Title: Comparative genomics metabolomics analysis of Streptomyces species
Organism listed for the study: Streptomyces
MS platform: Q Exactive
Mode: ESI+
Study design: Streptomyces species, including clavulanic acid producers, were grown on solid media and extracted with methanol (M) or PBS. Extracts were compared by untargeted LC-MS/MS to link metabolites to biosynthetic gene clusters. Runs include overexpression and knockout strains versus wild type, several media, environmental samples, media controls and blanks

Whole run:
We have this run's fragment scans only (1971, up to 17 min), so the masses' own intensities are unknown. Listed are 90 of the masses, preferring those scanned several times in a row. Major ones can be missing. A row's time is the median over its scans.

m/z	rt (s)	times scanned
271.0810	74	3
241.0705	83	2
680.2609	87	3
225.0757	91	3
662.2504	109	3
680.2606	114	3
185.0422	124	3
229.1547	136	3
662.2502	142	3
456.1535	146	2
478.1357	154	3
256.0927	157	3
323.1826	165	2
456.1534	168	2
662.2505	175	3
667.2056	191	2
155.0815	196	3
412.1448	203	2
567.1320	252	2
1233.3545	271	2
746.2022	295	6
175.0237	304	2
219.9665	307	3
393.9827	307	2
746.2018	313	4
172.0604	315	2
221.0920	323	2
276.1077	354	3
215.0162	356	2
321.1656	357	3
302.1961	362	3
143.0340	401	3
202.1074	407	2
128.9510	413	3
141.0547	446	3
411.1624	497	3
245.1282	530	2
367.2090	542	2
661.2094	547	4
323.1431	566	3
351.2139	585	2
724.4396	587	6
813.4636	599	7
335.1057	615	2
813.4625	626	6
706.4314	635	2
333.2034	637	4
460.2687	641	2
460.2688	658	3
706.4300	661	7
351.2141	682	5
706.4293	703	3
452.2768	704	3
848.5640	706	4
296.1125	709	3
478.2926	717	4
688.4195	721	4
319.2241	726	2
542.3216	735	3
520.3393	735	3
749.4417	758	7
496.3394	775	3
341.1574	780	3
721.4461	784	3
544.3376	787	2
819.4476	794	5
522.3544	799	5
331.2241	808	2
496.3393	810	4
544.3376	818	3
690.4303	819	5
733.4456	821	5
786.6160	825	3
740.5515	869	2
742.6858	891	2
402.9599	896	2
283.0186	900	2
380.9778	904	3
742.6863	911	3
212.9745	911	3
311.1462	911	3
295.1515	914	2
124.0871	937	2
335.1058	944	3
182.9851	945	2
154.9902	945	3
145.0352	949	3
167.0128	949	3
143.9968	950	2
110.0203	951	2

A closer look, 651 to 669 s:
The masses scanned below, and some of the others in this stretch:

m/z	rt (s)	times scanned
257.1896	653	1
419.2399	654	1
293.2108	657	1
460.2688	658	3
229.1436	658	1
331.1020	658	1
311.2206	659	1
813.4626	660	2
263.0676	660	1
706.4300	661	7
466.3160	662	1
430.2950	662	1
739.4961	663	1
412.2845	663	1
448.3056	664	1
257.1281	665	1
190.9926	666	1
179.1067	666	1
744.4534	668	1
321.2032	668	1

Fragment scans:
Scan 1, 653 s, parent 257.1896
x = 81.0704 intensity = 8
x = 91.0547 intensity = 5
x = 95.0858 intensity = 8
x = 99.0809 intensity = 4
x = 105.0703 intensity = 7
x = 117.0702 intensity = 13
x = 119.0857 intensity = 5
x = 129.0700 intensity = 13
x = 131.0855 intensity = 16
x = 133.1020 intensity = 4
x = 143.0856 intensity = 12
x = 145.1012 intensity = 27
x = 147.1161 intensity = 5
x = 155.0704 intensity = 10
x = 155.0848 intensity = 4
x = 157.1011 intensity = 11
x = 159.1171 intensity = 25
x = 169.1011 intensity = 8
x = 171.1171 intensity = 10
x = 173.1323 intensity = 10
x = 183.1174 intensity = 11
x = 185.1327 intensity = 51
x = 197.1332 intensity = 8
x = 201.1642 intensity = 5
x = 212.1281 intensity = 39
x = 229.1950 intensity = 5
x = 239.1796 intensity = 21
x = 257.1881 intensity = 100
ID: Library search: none. Formula: undetermined. Losses from the precursor: H2O to 239.1796. Low-mass fragments fit 171.1171 C13H15+, 159.1171 C12H15+, 145.1012 C11H13+, 143.0856 C11H11+, 133.1020 C10H13+, 131.0855 C10H11+, 129.0700 C10H9+, 119.0857 C9H11+, 117.0702 C9H9+, 105.0703 C8H9+, 99.0809 C6H11O+, 95.0858 C7H11+, 91.0547 C7H7+, 81.0704 C6H9+.

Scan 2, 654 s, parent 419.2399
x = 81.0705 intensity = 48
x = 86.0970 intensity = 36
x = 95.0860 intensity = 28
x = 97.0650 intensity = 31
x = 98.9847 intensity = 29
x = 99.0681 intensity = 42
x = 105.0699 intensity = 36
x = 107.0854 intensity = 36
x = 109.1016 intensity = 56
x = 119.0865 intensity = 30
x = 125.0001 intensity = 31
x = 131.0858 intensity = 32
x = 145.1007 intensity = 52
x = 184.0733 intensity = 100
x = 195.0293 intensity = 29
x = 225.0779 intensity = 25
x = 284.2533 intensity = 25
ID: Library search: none. Formula: undetermined. Low-mass fragments fit 131.0858 C10H11+, 109.1016 C8H13+, 107.0854 C8H11+, 105.0699 C8H9+, 97.0650 C6H9O+, 95.0860 C7H11+, 86.0970 C5H12N+, 81.0705 C6H9+.

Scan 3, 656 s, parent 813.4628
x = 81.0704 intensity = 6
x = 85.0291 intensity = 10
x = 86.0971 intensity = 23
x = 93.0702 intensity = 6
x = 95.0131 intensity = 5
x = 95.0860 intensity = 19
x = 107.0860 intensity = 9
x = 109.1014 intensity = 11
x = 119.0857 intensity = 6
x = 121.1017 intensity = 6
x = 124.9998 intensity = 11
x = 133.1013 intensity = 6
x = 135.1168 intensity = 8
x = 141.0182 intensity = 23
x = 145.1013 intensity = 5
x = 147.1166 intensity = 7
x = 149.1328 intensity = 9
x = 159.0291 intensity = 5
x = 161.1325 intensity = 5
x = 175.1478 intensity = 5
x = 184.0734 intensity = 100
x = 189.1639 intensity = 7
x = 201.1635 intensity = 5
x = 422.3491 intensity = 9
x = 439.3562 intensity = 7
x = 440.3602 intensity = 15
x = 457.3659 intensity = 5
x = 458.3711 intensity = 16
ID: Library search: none. Formula: undetermined. Low-mass fragments fit 149.1328 C11H17+, 145.1013 C11H13+, 135.1168 C10H15+, 133.1013 C10H13+, 121.1017 C9H13+, 119.0857 C9H11+, 109.1014 C8H13+, 107.0860 C8H11+, 95.0860 C7H11+, 95.0131 C5H3O2+, 93.0702 C7H9+, 86.0971 C5H12N+, 85.0291 C4H5O2+, 81.0704 C6H9+.

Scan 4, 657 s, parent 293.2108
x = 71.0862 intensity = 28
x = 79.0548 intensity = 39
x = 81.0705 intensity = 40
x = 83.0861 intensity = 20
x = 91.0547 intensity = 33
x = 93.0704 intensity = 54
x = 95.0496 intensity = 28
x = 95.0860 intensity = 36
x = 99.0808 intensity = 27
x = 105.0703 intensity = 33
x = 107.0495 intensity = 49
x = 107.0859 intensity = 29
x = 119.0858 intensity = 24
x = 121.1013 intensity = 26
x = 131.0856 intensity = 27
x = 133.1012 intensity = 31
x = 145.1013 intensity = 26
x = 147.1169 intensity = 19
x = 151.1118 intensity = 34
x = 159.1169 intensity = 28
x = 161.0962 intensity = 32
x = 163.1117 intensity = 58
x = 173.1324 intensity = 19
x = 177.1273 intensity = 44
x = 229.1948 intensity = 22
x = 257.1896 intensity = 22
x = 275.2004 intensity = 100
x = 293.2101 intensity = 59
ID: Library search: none. Ranked ion formulas (unconfirmed): C18H29O3+ 0.97. Under C18H29O3+: fragment formulas: 275.2004 C18H27O2+, 229.1948 C17H25+, 177.1273 C12H17O+, 173.1324 C13H17+, 163.1117 C11H15O+, 161.0962 C11H13O+, 159.1169 C12H15+, 151.1118 C10H15O+, 147.1169 C11H15+, 145.1013 C11H13+, 133.1012 C10H13+, 131.0856 C10H11+, 121.1013 C9H13+, 119.0858 C9H11+, 107.0859 C8H11+, 107.0495 C7H7O+, 105.0703 C8H9+, 99.0808 C6H11O+, 95.0860 C7H11+, 95.0496 C6H7O+, 93.0704 C7H9+, 91.0547 C7H7+, 83.0861 C6H11+, 81.0705 C6H9+, 79.0548 C6H7+, 71.0862 C5H11+. Losses from the precursor: H2O to 275.2004, 2 H2O to 257.1896, CH2O2 + H2O to 229.1948.

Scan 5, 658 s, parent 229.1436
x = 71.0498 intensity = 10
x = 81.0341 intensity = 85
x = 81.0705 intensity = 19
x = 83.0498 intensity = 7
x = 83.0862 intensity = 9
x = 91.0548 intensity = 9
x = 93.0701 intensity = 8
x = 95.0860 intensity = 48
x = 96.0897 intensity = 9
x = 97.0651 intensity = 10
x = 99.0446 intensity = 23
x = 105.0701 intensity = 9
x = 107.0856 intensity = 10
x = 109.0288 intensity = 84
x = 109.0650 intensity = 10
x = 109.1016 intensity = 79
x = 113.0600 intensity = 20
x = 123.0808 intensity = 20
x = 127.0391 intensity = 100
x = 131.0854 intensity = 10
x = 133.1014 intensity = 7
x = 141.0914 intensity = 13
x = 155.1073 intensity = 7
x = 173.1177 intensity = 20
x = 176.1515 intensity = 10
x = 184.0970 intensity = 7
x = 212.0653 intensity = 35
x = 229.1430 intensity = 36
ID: Likely formula C12H20O4 ([M+H]+, ion C12H21O4+).
Assigned peaks: 229.1430 = C12H21O4+ (precursor); 173.1177 = C9H17O3+ (C3H4O lost); 155.1073 = C9H15O2+ (C3H6O2 lost); 141.0914 = C8H13O2+ (C4H8O2 lost); 133.1014 = C10H13+; 131.0854 = C10H11+; 127.0391 = C6H7O3+; 123.0808 = C8H11O+; 113.0600 = C6H9O2+; 109.1016 = C8H13+; 109.0650 = C7H9O+; 109.0288 = C6H5O2+; 107.0856 = C8H11+; 105.0701 = C8H9+; 99.0446 = C5H7O2+; 97.0651 = C6H9O+; 95.0860 = C7H11+; 93.0701 = C7H9+; 91.0548 = C7H7+; 83.0862 = C6H11+; 83.0498 = C5H7O+; 81.0705 = C6H9+; 81.0341 = C5H5O+; 71.0498 = C4H7O+

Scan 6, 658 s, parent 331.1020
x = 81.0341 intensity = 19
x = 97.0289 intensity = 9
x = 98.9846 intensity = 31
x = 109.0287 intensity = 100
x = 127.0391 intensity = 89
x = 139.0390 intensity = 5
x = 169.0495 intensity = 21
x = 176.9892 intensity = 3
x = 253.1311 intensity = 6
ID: The ion is C14H19O9+.
Assigned peaks: 169.0495 = C8H9O4+; 139.0390 = C7H7O3+; 127.0391 = C6H7O3+; 109.0287 = C6H5O2+; 97.0289 = C5H5O2+; 81.0341 = C5H5O+
Candidates for C14H20O10 [M+H-H2O]+, with the chance of each: CC(=O)OCC1OC(O)C(OC(C)=O)C(OC(C)=O)C1OC(C)=O: 0.18; something else: 0.82

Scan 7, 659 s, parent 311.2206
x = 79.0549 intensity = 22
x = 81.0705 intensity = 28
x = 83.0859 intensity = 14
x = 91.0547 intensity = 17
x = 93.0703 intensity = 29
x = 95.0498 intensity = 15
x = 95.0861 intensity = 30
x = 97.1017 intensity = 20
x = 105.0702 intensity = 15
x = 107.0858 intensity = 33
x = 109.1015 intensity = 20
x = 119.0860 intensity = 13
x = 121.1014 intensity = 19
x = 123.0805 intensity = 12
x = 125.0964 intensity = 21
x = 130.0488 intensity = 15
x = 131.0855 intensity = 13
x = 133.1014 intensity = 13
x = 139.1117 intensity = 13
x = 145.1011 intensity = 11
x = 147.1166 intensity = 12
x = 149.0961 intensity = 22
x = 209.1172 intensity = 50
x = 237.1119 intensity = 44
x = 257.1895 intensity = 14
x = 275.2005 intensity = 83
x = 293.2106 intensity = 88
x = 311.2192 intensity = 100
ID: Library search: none. Formula: undetermined. Losses from the precursor: H2O to 293.2106, 2 H2O to 275.2005, 3 H2O to 257.1895. Low-mass fragments fit 149.0961 C10H13O+, 139.1117 C9H15O+, 133.1014 C10H13+, 125.0964 C8H13O+, 123.0805 C8H11O+, 121.1014 C9H13+, 119.0860 C9H11+, 109.1015 C8H13+, 107.0858 C8H11+, 105.0702 C8H9+, 97.1017 C7H13+, 95.0861 C7H11+, 95.0498 C6H7O+, 93.0703 C7H9+, 91.0547 C7H7+, 83.0859 C6H11+, 81.0705 C6H9+, 79.0549 C6H7+. Commonly read as 91.0547 (benzyl or tropylium), though other structures fit.

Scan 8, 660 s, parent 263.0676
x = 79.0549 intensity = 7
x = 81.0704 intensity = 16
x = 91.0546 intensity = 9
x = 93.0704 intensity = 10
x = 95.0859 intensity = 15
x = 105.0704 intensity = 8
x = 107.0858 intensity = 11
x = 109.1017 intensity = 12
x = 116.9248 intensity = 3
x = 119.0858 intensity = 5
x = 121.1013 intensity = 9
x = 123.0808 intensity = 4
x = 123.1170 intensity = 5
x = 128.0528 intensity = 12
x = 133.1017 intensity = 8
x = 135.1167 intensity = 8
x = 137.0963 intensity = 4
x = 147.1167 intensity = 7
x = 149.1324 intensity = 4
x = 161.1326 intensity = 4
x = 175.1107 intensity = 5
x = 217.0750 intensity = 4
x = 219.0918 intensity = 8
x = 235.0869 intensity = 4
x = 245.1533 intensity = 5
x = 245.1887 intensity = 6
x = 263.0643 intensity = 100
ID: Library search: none. Ranked ion formulas (unconfirmed): C13H15N2S2+ 0.10. Low-mass fragments fit 137.0963 C9H13O+, 123.1170 C9H15+, 123.0808 C8H11O+, 121.1013 C9H13+, 119.0858 C9H11+, 109.1017 C8H13+, 107.0858 C8H11+, 105.0704 C8H9+, 95.0859 C7H11+, 93.0704 C7H9+, 91.0546 C7H7+, 81.0704 C6H9+, 79.0549 C6H7+. Commonly read as 91.0546 (benzyl or tropylium), though other structures fit.

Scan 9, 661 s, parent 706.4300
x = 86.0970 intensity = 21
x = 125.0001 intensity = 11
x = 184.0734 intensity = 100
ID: Ion formula probably C35H65NO11P+.
Assigned peaks: 184.0734 = C5H15NO4P+; 125.0001 = C2H6O4P+; 86.0970 = C5H12N+

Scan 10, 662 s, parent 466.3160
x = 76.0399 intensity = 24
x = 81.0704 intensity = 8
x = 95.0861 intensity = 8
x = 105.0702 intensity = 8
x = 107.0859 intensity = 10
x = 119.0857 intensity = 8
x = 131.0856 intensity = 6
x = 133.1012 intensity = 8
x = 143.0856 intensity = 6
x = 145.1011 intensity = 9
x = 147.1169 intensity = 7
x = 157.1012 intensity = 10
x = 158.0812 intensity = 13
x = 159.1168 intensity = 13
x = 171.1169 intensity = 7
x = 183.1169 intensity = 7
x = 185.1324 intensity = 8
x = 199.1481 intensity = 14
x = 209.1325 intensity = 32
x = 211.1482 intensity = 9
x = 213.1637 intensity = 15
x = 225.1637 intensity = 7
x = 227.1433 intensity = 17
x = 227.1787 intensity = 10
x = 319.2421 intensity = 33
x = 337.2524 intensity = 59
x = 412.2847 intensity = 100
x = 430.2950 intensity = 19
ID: Level 2: glycocholic acid | C26H43NO6 | [M+H]+ | CC(CCC(=O)NCC(=O)O)C1CCC2C3C(O)CC4CC(O)CCC4(C)C3CC(O)C12C.
Assigned peaks: 412.2847 = C26H38NO3+ (3 H2O lost); 319.2421 = C24H31+; 227.1433 = C16H19O+; 225.1637 = C17H21+; 213.1637 = C16H21+; 211.1482 = C16H19+; 209.1325 = C16H17+; 199.1481 = C15H19+; 185.1324 = C14H17+; 183.1169 = C14H15+; 171.1169 = C13H15+; 159.1168 = C12H15+; 158.0812 = C7H12NO3+; 157.1012 = C12H13+; 147.1169 = C11H15+; 145.1011 = C11H13+; 143.0856 = C11H11+; 133.1012 = C10H13+; 131.0856 = C10H11+; 119.0857 = C9H11+; 107.0859 = C8H11+; 105.0702 = C8H9+; 95.0861 = C7H11+; 81.0704 = C6H9+; 76.0399 = C2H6NO2+

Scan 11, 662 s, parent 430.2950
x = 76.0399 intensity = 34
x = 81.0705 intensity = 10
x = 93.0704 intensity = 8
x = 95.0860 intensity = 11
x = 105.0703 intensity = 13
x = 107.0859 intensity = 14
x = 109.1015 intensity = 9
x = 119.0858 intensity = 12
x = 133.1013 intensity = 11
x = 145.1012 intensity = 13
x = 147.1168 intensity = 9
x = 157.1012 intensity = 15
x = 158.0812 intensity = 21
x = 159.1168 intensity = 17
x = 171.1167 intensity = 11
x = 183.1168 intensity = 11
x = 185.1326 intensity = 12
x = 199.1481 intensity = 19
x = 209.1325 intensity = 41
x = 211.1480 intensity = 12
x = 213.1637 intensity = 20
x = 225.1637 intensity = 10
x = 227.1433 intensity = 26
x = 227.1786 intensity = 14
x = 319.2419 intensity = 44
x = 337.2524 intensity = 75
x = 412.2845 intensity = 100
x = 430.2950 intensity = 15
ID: Appears at about the same time as scan 10, and the two masses fit one molecule, C26H43NO6, as [M+H]+ there and [M+H-2H2O]+ here. That would make the ion C26H40NO4+.
Assigned peaks: 430.2950 = C26H40NO4+ (precursor); 227.1433 = C16H19O+; 225.1637 = C17H21+; 213.1637 = C16H21+; 211.1480 = C16H19+; 209.1325 = C16H17+; 199.1481 = C15H19+; 185.1326 = C14H17+; 183.1168 = C14H15+; 171.1167 = C13H15+; 159.1168 = C12H15+; 158.0812 = C7H12NO3+; 157.1012 = C12H13+; 147.1168 = C11H15+; 145.1012 = C11H13+; 133.1013 = C10H13+; 119.0858 = C9H11+; 109.1015 = C8H13+; 107.0859 = C8H11+; 105.0703 = C8H9+; 95.0860 = C7H11+; 93.0704 = C7H9+; 81.0705 = C6H9+; 76.0399 = C2H6NO2+

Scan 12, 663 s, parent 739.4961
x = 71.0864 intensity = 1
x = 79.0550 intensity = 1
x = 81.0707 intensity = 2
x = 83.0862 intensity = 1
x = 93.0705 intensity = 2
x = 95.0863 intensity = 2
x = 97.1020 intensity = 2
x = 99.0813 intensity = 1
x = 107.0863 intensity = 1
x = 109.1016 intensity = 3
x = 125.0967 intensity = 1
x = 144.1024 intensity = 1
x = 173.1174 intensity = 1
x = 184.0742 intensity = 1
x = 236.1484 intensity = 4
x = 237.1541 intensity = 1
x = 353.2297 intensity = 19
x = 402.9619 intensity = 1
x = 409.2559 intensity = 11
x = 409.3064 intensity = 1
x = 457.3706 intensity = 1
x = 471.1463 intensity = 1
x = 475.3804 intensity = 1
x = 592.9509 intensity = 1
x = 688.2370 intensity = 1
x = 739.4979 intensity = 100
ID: Ion formula probably C39H72NaO11+.

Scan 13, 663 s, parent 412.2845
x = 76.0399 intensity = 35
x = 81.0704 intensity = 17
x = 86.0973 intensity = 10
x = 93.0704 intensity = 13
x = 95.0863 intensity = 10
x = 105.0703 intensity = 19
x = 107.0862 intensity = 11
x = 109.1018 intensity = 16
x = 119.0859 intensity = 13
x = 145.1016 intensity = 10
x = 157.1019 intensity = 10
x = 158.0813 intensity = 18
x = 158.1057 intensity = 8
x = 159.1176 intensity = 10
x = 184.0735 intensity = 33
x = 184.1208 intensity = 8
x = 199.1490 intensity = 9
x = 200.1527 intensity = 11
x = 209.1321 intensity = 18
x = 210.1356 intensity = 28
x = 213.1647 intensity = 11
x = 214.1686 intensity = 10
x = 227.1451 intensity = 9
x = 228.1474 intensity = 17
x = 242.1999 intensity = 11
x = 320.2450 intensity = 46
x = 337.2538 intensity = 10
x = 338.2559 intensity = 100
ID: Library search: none. Formula: undetermined. Low-mass fragments fit 159.1176 C12H15+, 158.0813 C7H12NO3+, 157.1019 C12H13+, 145.1016 C11H13+, 119.0859 C9H11+, 109.1018 C8H13+, 107.0862 C8H11+, 105.0703 C8H9+, 95.0863 C7H11+, 93.0704 C7H9+, 81.0704 C6H9+, 76.0399 C2H6NO2+.

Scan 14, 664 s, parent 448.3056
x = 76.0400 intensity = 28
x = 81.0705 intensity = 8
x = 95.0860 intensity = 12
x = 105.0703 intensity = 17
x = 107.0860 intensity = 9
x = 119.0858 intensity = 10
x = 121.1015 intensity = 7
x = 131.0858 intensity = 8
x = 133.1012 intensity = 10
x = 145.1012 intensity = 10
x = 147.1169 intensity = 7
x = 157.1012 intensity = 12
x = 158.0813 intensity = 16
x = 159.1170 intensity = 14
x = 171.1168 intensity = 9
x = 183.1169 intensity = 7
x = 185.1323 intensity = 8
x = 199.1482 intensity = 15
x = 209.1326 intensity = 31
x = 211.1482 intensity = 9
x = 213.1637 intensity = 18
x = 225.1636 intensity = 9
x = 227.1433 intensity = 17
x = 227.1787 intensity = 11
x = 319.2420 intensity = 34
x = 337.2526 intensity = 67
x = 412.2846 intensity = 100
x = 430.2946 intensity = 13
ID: Elutes with scan 10, and the two masses fit one molecule, C26H43NO6, as [M+H]+ there and [M+H-H2O]+ here. glycocholic acid, C26H43NO6, [M+H-H2O]+, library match (level 2). SMILES C1CC2C3C(O)CC4CC(O)CCC4(C)C3CC(O)C2(C)C1C(C)CCC(=O)NCC(=O)O.
Assigned peaks: 412.2846 = C26H38NO3+ (2 H2O lost); 337.2526 = C24H33O+; 319.2420 = C24H31+; 227.1433 = C16H19O+; 225.1636 = C17H21+; 213.1637 = C16H21+; 211.1482 = C16H19+; 209.1326 = C16H17+; 199.1482 = C15H19+; 185.1323 = C14H17+; 183.1169 = C14H15+; 171.1168 = C13H15+; 159.1170 = C12H15+; 158.0813 = C7H12NO3+; 157.1012 = C12H13+; 147.1169 = C11H15+; 145.1012 = C11H13+; 133.1012 = C10H13+; 131.0858 = C10H11+; 121.1015 = C9H13+; 119.0858 = C9H11+; 107.0860 = C8H11+; 105.0703 = C8H9+; 95.0860 = C7H11+; 81.0705 = C6H9+; 76.0400 = C2H6NO2+

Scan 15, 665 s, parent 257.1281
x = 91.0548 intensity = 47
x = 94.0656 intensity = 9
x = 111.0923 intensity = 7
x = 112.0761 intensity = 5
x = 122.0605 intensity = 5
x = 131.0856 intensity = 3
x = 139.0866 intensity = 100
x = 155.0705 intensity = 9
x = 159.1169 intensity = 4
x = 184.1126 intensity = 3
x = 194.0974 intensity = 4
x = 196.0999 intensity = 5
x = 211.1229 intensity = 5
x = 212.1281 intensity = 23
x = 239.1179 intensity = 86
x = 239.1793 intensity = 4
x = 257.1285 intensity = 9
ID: The ion is C15H17N2O2+.
Assigned peaks: 257.1285 = C15H17N2O2+ (precursor); 239.1179 = C15H15N2O+ (H2O lost); 211.1229 = C14H15N2+ (CH2O2 lost); 159.1169 = C12H15+ (C3H2N2O2 lost); 139.0866 = C7H11N2O+; 122.0605 = C7H8NO+; 112.0761 = C6H10NO+; 111.0923 = C6H11N2+; 94.0656 = C6H8N+; 91.0548 = C7H7+

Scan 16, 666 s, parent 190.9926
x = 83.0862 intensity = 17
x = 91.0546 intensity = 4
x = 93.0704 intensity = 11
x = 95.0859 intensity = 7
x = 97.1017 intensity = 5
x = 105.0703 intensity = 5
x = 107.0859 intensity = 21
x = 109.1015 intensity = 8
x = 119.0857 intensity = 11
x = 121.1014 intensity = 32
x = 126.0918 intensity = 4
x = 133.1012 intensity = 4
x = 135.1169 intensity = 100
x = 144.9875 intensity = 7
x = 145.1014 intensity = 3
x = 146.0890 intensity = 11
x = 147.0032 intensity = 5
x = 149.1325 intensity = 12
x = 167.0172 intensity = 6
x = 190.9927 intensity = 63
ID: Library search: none. Formula: undetermined.

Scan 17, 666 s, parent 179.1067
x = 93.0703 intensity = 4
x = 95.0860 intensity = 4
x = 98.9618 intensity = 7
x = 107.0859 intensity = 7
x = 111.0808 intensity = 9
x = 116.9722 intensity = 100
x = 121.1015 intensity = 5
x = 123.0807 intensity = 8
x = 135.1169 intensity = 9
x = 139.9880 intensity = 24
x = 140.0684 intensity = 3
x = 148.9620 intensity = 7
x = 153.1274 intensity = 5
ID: The ion is C11H15O2+. Much of the strong signal is not assigned to this ion.

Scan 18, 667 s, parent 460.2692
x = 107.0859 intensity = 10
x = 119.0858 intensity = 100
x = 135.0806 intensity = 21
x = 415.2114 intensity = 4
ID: Ion formula probably C26H38NO6+. This scan alone may not settle the call.
Assigned peaks: 135.0806 = C9H11O+; 119.0858 = C9H11+; 107.0859 = C8H11+

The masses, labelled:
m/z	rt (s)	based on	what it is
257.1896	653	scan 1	unlabelled
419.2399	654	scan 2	unlabelled
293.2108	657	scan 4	unlabelled
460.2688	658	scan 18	tentatively C26H38NO6+
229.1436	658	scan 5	probably C12H20O4 [M+H]+
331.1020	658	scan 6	C14H19O9+
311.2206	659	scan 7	unlabelled
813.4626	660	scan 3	unlabelled
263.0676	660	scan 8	unlabelled
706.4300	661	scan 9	tentatively C35H65NO11P+
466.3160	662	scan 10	putatively glycocholic acid, C26H43NO6 [M+H]+
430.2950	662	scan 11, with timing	probably [M+H-2H2O]+ of the molecule that gives 466.3160 (putatively glycocholic acid)
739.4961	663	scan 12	tentatively C39H72NaO11+
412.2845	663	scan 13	unlabelled
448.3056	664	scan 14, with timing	probably [M+H-H2O]+ of the molecule that gives 466.3160 (putatively glycocholic acid)
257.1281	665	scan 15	C15H17N2O2+
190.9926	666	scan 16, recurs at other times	unlabelled (perhaps background, or a peak's tail)
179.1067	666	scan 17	probably C11H15O2+ (the spectrum may be mixed)
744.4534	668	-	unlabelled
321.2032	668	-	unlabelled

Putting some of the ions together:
- At 662 s, 3 masses probably come from one molecule, putatively glycocholic acid (C26H43NO6): 466.3160 [M+H]+, 448.3056 [M+H-H2O]+ and 430.2950 [M+H-2H2O]+.